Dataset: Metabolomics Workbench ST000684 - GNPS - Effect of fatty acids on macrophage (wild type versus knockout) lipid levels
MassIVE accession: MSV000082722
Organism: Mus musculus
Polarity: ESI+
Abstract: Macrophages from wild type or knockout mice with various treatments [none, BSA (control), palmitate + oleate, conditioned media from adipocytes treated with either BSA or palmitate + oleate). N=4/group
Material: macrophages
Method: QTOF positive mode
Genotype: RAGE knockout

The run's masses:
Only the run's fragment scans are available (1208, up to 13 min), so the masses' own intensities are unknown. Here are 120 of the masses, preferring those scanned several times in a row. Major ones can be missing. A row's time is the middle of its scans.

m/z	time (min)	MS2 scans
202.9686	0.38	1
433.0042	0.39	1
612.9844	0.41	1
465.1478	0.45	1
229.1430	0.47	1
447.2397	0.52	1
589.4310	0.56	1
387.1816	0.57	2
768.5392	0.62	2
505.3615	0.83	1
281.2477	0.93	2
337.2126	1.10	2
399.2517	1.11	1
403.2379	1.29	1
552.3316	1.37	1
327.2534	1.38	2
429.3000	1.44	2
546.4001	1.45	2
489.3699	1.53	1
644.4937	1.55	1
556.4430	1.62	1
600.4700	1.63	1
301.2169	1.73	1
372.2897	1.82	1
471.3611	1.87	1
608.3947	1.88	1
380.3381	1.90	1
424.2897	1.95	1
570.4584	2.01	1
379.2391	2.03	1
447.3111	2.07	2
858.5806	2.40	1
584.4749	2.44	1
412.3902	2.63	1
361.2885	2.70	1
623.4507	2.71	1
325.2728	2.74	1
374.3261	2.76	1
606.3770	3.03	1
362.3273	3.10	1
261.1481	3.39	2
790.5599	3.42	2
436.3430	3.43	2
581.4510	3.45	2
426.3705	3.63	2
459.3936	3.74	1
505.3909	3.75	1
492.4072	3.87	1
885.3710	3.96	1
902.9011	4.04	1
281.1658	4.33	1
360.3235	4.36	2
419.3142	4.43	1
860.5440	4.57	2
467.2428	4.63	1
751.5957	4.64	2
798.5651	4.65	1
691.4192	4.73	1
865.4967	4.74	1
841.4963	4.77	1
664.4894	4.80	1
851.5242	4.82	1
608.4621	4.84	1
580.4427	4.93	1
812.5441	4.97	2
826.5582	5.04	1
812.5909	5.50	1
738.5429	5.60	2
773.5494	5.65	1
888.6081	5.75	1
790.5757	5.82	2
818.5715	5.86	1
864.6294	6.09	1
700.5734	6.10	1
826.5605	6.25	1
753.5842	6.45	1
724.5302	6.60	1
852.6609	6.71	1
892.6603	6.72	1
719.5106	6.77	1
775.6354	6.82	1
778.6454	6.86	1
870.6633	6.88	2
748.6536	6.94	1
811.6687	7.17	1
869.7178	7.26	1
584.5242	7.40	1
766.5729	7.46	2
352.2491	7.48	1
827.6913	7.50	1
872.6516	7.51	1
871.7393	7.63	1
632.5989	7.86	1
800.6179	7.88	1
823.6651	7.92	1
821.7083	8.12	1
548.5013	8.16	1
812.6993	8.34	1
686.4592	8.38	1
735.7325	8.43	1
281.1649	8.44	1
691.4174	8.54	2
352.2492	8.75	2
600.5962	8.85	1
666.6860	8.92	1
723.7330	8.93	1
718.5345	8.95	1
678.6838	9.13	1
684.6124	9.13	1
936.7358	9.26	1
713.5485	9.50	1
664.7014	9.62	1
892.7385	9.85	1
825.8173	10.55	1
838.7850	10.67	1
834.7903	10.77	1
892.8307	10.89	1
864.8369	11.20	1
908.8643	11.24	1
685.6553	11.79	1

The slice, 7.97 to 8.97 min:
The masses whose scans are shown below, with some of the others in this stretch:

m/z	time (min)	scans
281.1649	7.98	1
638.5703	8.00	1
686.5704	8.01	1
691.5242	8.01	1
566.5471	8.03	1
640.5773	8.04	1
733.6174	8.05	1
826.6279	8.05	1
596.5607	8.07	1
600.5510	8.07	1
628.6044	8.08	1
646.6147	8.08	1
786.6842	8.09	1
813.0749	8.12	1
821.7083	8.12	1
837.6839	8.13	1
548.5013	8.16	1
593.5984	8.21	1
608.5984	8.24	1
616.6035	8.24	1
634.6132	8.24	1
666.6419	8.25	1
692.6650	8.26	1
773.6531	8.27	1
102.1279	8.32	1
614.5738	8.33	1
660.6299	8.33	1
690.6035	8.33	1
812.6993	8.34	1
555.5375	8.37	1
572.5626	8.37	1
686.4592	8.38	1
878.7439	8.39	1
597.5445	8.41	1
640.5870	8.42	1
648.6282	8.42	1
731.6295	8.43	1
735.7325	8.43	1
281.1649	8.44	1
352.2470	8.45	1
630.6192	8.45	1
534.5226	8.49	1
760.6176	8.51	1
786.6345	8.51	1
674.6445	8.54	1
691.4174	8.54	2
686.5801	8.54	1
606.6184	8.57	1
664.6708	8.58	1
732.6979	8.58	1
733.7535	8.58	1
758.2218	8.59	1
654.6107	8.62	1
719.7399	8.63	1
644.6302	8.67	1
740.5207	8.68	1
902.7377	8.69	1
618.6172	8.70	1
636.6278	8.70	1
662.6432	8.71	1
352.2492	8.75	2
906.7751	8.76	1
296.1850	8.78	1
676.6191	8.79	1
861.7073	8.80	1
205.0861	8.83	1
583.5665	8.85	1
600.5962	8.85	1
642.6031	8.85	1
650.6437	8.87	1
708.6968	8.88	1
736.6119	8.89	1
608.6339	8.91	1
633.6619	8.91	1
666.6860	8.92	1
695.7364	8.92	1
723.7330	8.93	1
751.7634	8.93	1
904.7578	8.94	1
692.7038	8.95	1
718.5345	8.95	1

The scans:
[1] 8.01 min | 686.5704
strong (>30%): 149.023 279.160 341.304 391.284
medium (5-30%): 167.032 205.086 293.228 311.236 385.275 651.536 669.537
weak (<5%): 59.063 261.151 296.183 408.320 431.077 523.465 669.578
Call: diacylglycerol; DG 18:0_22:6; C43H72O5; [M+NH4]+. Chain lengths come from the fragments; sn-positions and double-bond positions are open.
Peaks:
  651.536 C43H71O4+ loss of H2O + NH3
  391.284 C24H39O4+
  385.275 C25H37O3+
  341.304 C21H41O3+
  311.236 C22H31O+
  293.228 C22H29+
  279.160 C16H23O4+
  205.086 C12H13O3+
  149.023 C8H5O3+

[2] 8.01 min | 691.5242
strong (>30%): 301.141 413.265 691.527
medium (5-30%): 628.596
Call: Comes out with scan 1, and together they fit one molecule, C43H72O5, as [M+NH4]+ there and [M+Na]+ here. The ion is then C43H72NaO5+.
Peaks:
  691.527 C43H72NaO5+ precursor
  301.141 C16H22NaO4+

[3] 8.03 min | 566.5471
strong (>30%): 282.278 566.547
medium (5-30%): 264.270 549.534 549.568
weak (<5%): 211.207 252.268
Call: Likely formula C36H71NO3 ([M+H]+, ion C36H72NO3+). (p = 0.73).
Peaks:
  566.547 C36H72NO3+ precursor
  282.278 C18H36NO+
  264.270 C18H34N+
  252.268 C17H34N+

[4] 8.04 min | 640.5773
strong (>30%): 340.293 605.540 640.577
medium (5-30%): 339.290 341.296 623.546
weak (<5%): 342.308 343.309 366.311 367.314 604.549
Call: Best ion formula, uncertain: C39H76NO5+. (p = 0.90) Likely class: Glycerolipids. The selected precursor is its M+2 isotope peak.

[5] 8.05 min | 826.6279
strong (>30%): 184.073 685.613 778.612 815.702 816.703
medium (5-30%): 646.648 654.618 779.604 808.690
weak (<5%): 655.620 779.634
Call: Best ion formula, uncertain: C47H89NO8P+.

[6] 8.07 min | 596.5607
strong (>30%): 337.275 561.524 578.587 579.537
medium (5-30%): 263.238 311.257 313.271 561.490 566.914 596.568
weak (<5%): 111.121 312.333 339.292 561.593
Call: Best ion formula, uncertain: C37H74NO4+.
Peaks:
  579.537 C37H71O4+ loss of NH3
  561.524 C37H69O3+ loss of H2O + NH3
  313.271 C19H37O3+
  311.257 C19H35O3+
  263.238 C18H31O+

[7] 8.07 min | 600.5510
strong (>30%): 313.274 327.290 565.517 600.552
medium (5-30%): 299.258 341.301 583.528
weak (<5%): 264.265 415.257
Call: Best ion formula, uncertain: C36H74NO5+.
Peaks:
  600.552 C36H74NO5+ precursor
  583.528 C36H71O5+ loss of NH3
  565.517 C36H69O4+ loss of H2O + NH3
  327.290 C20H39O3+
  313.274 C19H37O3+
  299.258 C18H35O3+

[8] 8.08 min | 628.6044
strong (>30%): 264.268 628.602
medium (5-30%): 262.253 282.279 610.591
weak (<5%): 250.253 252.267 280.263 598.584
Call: Ion formula C42H78NO2+; adduct and structure open. (p = 0.99). Likely class: Sphingolipids.
Peaks:
  628.602 C42H78NO2+ precursor
  610.591 C42H76NO+ loss of H2O
  282.279 C18H36NO+
  280.263 C18H34NO+
  264.268 C18H34N+
  262.253 C18H32N+
  252.267 C17H34N+

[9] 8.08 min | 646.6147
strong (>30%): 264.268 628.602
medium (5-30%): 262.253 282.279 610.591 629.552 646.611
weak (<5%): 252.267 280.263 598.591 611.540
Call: Lipid: Cer 42:3;O2 (C42H79NO3, [M+H]+).
Peaks:
  646.611 C42H80NO3+ precursor
  628.602 C42H78NO2+ loss of H2O
  610.591 C42H76NO+ loss of 2 H2O
  282.279 C18H36NO+
  264.268 C18H34N+
  262.253 C18H32N+

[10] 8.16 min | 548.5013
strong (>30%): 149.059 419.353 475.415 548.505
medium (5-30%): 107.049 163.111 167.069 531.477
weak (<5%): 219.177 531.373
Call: [M+NH4]+ of C35H62O3; probably Irganox 1076, CCCCCCCCCCCCCCCCCCOC(=O)CCc1cc(C(C)(C)C)c(O)c(C(C)(C)C)c1 or a near isomer. (p = 0.77). Likely class: Fatty Acyls.
Peaks:
  548.505 C35H66NO3+ precursor
  531.477 C35H63O3+ loss of NH3
  475.415 C31H55O3+ loss of C4H11N
  419.353 C27H47O3+ loss of C8H19N
  167.069 C9H11O3+
  163.111 C11H15O+
  149.059 C9H9O2+
  107.049 C7H7O+

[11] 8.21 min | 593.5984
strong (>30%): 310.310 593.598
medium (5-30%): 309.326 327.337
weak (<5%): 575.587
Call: [M+H]+ of C38H76N2O2; probably CCCCCCCCCCCCCCCCCC(=O)NCCNC(=O)CCCCCCCCCCCCCCCCC or a near isomer. (p = 0.75). Likely class: Fatty Acyls.
Peaks:
  593.598 C38H77N2O2+ precursor
  327.337 C20H43N2O+
  310.310 C20H40NO+
  309.326 C20H41N2+

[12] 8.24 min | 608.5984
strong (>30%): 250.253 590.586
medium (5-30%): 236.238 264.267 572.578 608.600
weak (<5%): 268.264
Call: A weak lead: Cer 39:1;O2, C39H77NO3, [M+H]+. (p = 0.60).
Peaks:
  608.600 C39H78NO3+ precursor
  590.586 C39H76NO2+ loss of H2O
  572.578 C39H74NO+ loss of 2 H2O
  264.267 C18H34N+
  250.253 C17H32N+
  236.238 C16H30N+

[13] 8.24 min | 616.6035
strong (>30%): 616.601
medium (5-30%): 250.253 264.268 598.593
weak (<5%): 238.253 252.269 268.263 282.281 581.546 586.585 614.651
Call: Ion formula C41H78NO2+; adduct and structure open. (p = 0.99). Likely class: Sphingolipids.
Peaks:
  616.601 C41H78NO2+ precursor
  598.593 C41H76NO+ loss of H2O
  268.263 C17H34NO+
  264.268 C18H34N+
  252.269 C17H34N+
  250.253 C17H32N+

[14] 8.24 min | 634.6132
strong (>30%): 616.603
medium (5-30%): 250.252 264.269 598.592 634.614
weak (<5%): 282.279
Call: A weak lead: Cer 41:2;O2, C41H79NO3, [M+H]+. A better scan would help confirm this. (p = 0.66).
Peaks:
  634.614 C41H80NO3+ precursor
  616.603 C41H78NO2+ loss of H2O
  598.592 C41H76NO+ loss of 2 H2O
  282.279 C18H36NO+
  264.269 C18H34N+
  250.252 C17H32N+

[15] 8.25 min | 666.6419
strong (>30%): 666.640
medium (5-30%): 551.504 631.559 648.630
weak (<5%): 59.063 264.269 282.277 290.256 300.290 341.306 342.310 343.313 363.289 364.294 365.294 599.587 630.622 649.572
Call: A weak lead: Cer 42:1;O3, C42H83NO4, [M+H]+. (p = 0.52).
Peaks:
  666.640 C42H84NO4+ precursor
  648.630 C42H82NO3+ loss of H2O
  630.622 C42H80NO2+ loss of 2 H2O
  551.504 C35H67O4+ loss of C7H17N
  363.289 C23H39O3+
  341.306 C21H41O3+
  300.290 C18H38NO2+
  282.277 C18H36NO+
  264.269 C18H34N+

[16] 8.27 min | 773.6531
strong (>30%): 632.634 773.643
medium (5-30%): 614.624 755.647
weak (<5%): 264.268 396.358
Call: A weak lead: PE-Cer 42:1;O2, C44H89N2O6P, [M+H]+. (p = 0.70).
Peaks:
  755.647 C44H88N2O5P+ loss of H2O
  632.634 C42H82NO2+ loss of C2H8NO4P
  614.624 C42H80NO+
  264.268 C18H34N+

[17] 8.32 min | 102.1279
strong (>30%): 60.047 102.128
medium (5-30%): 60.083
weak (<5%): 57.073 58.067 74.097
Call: Best ion formula, uncertain: C6H16N+.

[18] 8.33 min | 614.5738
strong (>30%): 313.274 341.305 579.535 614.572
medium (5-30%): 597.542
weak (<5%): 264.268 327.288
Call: The fragments point to diacylglycerol: DG 16:0_18:0, C37H72O5, [M+NH4]+. The spectrum gives chain length, not branching or attachment site.
Peaks:
  614.572 C37H76NO5+ precursor
  597.542 C37H73O5+ loss of NH3
  579.535 C37H71O4+ loss of H2O + NH3
  341.305 C21H41O3+
  313.274 C19H37O3+

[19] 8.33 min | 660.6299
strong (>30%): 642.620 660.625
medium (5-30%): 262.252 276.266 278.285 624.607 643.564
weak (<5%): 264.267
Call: Likely formula C43H81NO3 ([M+H]+, ion C43H82NO3+). (p = 0.96). Likely class: Sphingolipids.
Peaks:
  660.625 C43H82NO3+ precursor
  642.620 C43H80NO2+ loss of H2O
  624.607 C43H78NO+ loss of 2 H2O
  278.285 C19H36N+
  264.267 C18H34N+
  262.252 C18H32N+

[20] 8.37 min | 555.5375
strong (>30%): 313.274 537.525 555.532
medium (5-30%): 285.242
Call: Ion formula C35H71O4+; adduct and structure open. (p = 1.00). Likely class: Glycerolipids.
Peaks:
  555.532 C35H71O4+ precursor
  537.525 C35H69O3+ loss of H2O
  313.274 C19H37O3+
  285.242 C17H33O3+

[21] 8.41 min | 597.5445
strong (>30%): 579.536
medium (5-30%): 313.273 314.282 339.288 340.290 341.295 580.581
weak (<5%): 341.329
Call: Appears at about the same time as scan 18, and together they fit one molecule, C37H72O5, as [M+NH4]+ there and [M+H]+ here. That would make the ion C37H73O5+.
Peaks:
  579.536 C37H71O4+ loss of H2O
  339.288 C21H39O3+
  313.273 C19H37O3+

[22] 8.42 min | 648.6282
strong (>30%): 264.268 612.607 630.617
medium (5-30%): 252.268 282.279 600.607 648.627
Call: The fragments point to ceramide: Cer 18:1;O2/24:1, C42H81NO3, [M+H]+.
Peaks:
  648.627 C42H82NO3+ precursor
  630.617 C42H80NO2+ loss of H2O
  612.607 C42H78NO+ loss of 2 H2O
  600.607 C41H78NO+ loss of CH4O2
  282.279 C18H36NO+
  264.268 C18H34N+
  252.268 C17H34N+

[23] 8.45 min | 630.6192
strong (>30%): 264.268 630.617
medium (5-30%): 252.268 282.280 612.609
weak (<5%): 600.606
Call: Elutes with scan 22, and the two masses fit one molecule, C42H81NO3, as [M+H]+ there and [M+H-H2O]+ here. The ion is then C42H80NO2+.
Peaks:
  630.617 C42H80NO2+ precursor
  612.609 C42H78NO+ loss of H2O
  600.606 C41H78NO+ loss of CH2O
  282.280 C18H36NO+
  264.268 C18H34N+
  252.268 C17H34N+

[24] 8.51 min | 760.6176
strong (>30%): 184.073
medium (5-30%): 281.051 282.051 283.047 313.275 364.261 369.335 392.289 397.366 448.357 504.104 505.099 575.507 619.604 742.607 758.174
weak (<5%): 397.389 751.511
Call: Ion formula C43H87NO7P+; adduct and structure open. (p = 0.99). Likely class: Glycerophospholipids.
Peaks:
  742.607 C43H85NO6P+ loss of H2O
  619.604 C41H79O3+ loss of C2H8NO4P
  448.357 C24H51NO4P+
  397.366 C25H49O3+
  392.289 C20H43NO4P+
  369.335 C23H45O3+
  313.275 C19H37O3+
  184.073 C5H15NO4P+

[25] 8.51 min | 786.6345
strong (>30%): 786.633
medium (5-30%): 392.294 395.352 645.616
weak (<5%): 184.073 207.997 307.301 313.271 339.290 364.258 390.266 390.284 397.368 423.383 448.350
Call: Ion formula C45H89NO7P+; adduct and structure open. (p = 1.00). Likely class: Glycerophospholipids.
Peaks:
  786.633 C45H89NO7P+ precursor
  645.616 C43H81O3+ loss of C2H8NO4P
  423.383 C27H51O3+
  397.368 C25H49O3+
  395.352 C25H47O3+
  390.266 C23H36NO4+
  364.258 C18H39NO4P+
  339.290 C21H39O3+
  313.271 C19H37O3+
  307.301 C21H39O+
  184.073 C5H15NO4P+

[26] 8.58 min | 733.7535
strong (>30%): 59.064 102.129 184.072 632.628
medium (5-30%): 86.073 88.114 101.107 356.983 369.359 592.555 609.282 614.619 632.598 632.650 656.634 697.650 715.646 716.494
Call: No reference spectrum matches. No confident formula. Small ions: 102.129 C6H16N+, 101.107 C5H13N2+.

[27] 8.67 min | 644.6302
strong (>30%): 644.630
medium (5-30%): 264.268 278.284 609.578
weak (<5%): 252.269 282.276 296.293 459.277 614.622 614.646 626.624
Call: Likely formula C43H83NO3 ([M+H-H2O]+, ion C43H82NO2+). (p = 0.87). Likely class: Sphingolipids. A better scan would help confirm this.
Peaks:
  644.630 C43H82NO2+ precursor
  626.624 C43H80NO+ loss of H2O
  614.622 C42H80NO+ loss of CH2O
  296.293 C19H38NO+
  278.284 C19H36N+
  264.268 C18H34N+
  252.269 C17H34N+

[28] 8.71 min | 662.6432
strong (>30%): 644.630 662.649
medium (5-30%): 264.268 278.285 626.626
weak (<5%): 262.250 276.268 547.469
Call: Appears at about the same time as scan 27, and together they fit one molecule, C43H83NO3, as [M+H-H2O]+ there and [M+H]+ here. A weak lead: Cer 43:2;O2, C43H83NO3, [M+H]+. (p = 0.57).
Peaks:
  662.649 C43H84NO3+ precursor
  644.630 C43H82NO2+ loss of H2O
  626.626 C43H80NO+ loss of 2 H2O
  278.285 C19H36N+
  264.268 C18H34N+

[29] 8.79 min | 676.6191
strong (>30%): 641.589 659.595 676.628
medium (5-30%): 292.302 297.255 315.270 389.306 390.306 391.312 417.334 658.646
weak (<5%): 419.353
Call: Best ion formula, uncertain: C43H82NO4+.
Peaks:
  676.628 C43H82NO4+ precursor
  659.595 C43H79O4+ loss of NH3
  641.589 C43H77O3+ loss of H2O + NH3
  419.353 C27H47O3+
  315.270 C22H35O+
  292.302 C20H38N+

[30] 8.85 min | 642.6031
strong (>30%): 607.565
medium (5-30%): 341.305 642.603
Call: Best ion formula, uncertain: C39H80NO5+.
Peaks:
  642.603 C39H80NO5+ precursor
  607.565 C39H75O4+ loss of H2O + NH3
  341.305 C21H41O3+

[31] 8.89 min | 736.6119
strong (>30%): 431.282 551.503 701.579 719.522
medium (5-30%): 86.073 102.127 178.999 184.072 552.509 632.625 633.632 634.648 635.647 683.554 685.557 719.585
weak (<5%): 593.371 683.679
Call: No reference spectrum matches. No confident formula. Losses from the precursor: NH3 to 719.585. Small ions: 102.127 C6H16N+.

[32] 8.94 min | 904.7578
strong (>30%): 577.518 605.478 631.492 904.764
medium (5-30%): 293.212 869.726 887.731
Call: C55H98O8, [M+NH4]+: TG 52:4;O2 or an isomer (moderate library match). Belongs to triacylglycerol.
Peaks:
  904.764 C55H102NO8+ precursor
  887.731 C55H99O8+ loss of NH3
  631.492 C39H67O6+
  605.478 C37H65O6+
  577.518 C37H69O4+
  293.212 C18H29O3+

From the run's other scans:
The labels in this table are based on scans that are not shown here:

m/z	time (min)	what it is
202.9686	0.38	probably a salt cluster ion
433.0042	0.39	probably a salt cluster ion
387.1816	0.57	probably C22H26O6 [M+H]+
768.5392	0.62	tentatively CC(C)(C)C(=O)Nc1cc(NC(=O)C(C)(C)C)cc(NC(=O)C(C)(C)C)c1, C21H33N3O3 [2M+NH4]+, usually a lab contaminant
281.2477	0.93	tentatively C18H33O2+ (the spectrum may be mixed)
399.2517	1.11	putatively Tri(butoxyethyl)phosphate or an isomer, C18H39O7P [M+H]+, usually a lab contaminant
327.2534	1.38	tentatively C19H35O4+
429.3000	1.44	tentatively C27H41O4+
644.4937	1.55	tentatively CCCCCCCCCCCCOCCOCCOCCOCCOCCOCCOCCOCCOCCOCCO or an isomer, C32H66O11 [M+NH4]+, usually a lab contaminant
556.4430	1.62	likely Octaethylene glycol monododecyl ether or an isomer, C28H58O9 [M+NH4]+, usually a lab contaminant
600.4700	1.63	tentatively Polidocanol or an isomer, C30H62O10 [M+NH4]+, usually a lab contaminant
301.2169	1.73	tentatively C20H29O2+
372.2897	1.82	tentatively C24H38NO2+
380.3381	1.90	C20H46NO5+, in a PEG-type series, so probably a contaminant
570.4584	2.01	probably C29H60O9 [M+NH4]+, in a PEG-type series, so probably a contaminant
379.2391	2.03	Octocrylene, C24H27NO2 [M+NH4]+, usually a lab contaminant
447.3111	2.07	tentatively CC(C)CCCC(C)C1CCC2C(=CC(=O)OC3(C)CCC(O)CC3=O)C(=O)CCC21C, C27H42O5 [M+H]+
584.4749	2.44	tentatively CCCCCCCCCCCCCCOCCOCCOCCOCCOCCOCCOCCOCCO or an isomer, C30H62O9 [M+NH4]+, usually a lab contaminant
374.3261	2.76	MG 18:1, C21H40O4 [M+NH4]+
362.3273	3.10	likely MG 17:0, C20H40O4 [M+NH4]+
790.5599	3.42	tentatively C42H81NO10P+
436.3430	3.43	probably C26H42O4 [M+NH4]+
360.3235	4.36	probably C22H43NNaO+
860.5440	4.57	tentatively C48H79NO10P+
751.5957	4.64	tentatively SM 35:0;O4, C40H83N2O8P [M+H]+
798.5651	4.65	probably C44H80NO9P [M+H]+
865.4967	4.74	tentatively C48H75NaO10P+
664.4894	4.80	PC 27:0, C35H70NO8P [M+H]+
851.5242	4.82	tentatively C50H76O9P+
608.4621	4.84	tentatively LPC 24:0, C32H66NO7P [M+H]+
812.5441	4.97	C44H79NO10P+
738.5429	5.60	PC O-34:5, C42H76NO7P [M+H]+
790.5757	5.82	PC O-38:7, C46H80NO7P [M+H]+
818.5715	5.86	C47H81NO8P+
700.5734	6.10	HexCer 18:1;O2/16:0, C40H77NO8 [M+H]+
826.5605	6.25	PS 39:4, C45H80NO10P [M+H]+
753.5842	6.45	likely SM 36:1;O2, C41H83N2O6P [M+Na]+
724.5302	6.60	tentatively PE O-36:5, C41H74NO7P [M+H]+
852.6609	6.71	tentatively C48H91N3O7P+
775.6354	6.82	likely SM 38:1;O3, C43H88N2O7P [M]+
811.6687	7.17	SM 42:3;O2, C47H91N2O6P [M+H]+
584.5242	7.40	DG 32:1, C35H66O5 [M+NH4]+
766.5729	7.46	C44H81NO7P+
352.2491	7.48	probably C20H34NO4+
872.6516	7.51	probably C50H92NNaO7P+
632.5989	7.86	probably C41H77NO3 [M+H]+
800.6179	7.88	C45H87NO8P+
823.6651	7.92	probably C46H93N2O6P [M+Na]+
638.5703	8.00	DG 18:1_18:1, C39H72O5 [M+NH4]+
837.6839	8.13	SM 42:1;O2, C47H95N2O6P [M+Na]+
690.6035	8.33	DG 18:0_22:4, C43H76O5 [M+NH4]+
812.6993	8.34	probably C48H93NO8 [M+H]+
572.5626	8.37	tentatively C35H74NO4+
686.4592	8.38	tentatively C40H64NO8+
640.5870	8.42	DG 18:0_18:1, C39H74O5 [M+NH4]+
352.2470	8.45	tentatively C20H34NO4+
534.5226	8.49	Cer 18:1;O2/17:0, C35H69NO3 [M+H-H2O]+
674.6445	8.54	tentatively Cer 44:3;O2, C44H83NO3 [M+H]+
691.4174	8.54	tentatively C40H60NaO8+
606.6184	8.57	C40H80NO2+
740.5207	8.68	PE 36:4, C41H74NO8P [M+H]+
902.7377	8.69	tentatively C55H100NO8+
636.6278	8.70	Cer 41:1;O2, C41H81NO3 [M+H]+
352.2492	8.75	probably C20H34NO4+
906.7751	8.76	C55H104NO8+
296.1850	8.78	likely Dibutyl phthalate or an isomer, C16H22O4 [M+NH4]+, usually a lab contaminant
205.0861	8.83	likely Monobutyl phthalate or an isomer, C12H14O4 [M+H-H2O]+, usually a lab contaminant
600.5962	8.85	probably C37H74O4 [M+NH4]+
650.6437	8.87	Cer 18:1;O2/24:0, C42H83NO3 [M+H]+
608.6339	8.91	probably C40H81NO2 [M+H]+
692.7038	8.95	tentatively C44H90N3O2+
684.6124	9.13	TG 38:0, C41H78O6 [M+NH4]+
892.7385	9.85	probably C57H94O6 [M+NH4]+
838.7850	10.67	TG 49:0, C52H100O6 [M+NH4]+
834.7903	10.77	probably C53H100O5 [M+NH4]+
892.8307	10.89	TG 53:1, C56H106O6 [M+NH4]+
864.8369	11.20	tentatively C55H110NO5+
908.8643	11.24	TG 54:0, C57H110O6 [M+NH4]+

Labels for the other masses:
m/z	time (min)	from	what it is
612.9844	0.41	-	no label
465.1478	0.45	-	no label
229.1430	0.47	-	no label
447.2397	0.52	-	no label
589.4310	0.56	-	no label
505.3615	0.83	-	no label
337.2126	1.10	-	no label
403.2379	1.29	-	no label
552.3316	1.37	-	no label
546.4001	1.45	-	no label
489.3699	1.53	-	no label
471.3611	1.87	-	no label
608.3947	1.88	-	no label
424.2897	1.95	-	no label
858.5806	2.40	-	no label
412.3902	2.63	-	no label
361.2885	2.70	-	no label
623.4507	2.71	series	probably a PEG-type polymer or detergent, in a series with steps of C2H4O
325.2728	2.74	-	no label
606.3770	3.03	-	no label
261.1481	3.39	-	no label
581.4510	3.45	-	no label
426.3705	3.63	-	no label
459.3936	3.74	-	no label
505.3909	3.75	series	probably a PEG-type polymer or detergent, in a series with steps of C2H4O
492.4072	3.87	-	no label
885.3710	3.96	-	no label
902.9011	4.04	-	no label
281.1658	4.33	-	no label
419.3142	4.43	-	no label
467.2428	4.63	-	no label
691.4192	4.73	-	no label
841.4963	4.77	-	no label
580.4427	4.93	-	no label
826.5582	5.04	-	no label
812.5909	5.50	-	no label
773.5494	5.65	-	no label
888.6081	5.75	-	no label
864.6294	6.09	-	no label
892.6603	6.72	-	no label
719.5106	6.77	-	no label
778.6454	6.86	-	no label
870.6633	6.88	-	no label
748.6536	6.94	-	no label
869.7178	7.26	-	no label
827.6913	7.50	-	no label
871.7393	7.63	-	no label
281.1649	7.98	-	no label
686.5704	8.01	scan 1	DG 18:0_22:6, C43H72O5 [M+NH4]+
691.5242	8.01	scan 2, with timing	probably [M+Na]+ of the molecule that gives 686.5704 (DG 18:0_22:6)
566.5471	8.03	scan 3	probably C36H71NO3 [M+H]+
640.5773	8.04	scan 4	perhaps an isotope peak of C39H76NO5+
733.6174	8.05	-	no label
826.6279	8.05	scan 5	tentatively C47H89NO8P+
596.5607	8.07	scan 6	tentatively C37H74NO4+
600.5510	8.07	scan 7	tentatively C36H74NO5+
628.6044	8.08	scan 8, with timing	probably [M+H-H2O]+ of the molecule that gives 646.6147 (Cer 42:3;O2)
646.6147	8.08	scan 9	Cer 42:3;O2, C42H79NO3 [M+H]+
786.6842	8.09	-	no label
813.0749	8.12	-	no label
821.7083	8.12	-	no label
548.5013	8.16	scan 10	likely Irganox 1076 or an isomer, C35H62O3 [M+NH4]+, usually a lab contaminant
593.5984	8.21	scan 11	likely CCCCCCCCCCCCCCCCCC(=O)NCCNC(=O)CCCCCCCCCCCCCCCCC or an isomer, C38H76N2O2 [M+H]+, usually a lab contaminant
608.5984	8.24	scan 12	tentatively Cer 39:1;O2, C39H77NO3 [M+H]+
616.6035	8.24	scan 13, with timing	probably [M+H-H2O]+ of the molecule that gives 634.6132 (tentatively Cer 41:2;O2)
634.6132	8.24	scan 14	tentatively Cer 41:2;O2, C41H79NO3 [M+H]+
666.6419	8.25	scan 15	tentatively Cer 42:1;O3, C42H83NO4 [M+H]+
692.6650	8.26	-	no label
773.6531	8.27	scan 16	tentatively PE-Cer 42:1;O2, C44H89N2O6P [M+H]+
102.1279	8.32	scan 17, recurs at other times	tentatively C6H16N+ (perhaps background, or a peak's tail)
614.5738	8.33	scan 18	DG 16:0_18:0, C37H72O5 [M+NH4]+
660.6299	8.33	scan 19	probably C43H81NO3 [M+H]+
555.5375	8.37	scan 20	C35H71O4+
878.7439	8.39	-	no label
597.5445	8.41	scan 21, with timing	probably [M+H]+ of the molecule that gives 614.5738 (DG 16:0_18:0)
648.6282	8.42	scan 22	Cer 18:1;O2/24:1, C42H81NO3 [M+H]+
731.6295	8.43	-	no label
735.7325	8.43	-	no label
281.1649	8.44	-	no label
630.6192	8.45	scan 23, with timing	probably [M+H-H2O]+ of the molecule that gives 648.6282 (Cer 18:1;O2/24:1)
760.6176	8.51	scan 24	C43H87NO7P+
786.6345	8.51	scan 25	C45H89NO7P+
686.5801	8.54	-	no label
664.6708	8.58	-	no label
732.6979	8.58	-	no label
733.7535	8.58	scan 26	no label
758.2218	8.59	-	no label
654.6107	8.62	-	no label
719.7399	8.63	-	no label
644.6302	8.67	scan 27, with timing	probably [M+H-H2O]+ of the molecule that gives 662.6432 (tentatively Cer 43:2;O2)
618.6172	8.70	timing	probably [M+H-H2O]+ of the molecule that gives 636.6278 (Cer 41:1;O2)
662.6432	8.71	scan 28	tentatively Cer 43:2;O2, C43H83NO3 [M+H]+
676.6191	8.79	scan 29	tentatively C43H82NO4+
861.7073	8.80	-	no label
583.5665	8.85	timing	probably [M+H]+ of the molecule that gives 600.5962 (C37H74O4)
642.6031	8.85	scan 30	tentatively C39H80NO5+
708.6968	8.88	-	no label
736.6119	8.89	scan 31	no label
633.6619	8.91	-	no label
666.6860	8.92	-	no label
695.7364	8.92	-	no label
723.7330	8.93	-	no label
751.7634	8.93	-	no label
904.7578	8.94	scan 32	tentatively TG 52:4;O2 or an isomer, C55H98O8 [M+NH4]+
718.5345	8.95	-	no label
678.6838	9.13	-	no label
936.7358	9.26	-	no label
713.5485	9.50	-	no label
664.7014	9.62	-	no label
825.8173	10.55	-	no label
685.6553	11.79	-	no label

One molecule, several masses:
- At 8.01 min, 2 masses probably come from one molecule, DG 18:0_22:6 (C43H72O5): 686.5704 [M+NH4]+ and 691.5242 [M+Na]+.
- At 8.08 min, 2 masses probably come from one molecule, Cer 42:3;O2 (C42H79NO3): 646.6147 [M+H]+ and 628.6044 [M+H-H2O]+.
- At 8.24 min, 2 masses probably come from one molecule, tentatively Cer 41:2;O2 (C41H79NO3): 634.6132 [M+H]+ and 616.6035 [M+H-H2O]+.
- At 8.33 min, 2 masses probably come from one molecule, DG 16:0_18:0 (C37H72O5): 614.5738 [M+NH4]+ and 597.5445 [M+H]+.
- At 8.42 min, 2 masses probably come from one molecule, Cer 18:1;O2/24:1 (C42H81NO3): 648.6282 [M+H]+ and 630.6192 [M+H-H2O]+.
- At 8.70 min, 2 masses probably come from one molecule, Cer 41:1;O2 (C41H81NO3): 636.6278 [M+H]+ and 618.6172 [M+H-H2O]+.
- At 8.71 min, 2 masses probably come from one molecule, tentatively Cer 43:2;O2 (C43H83NO3): 662.6432 [M+H]+ and 644.6302 [M+H-H2O]+.
- At 8.85 min, 2 masses probably come from one molecule, C37H74O4: 600.5962 [M+NH4]+ and 583.5665 [M+H]+.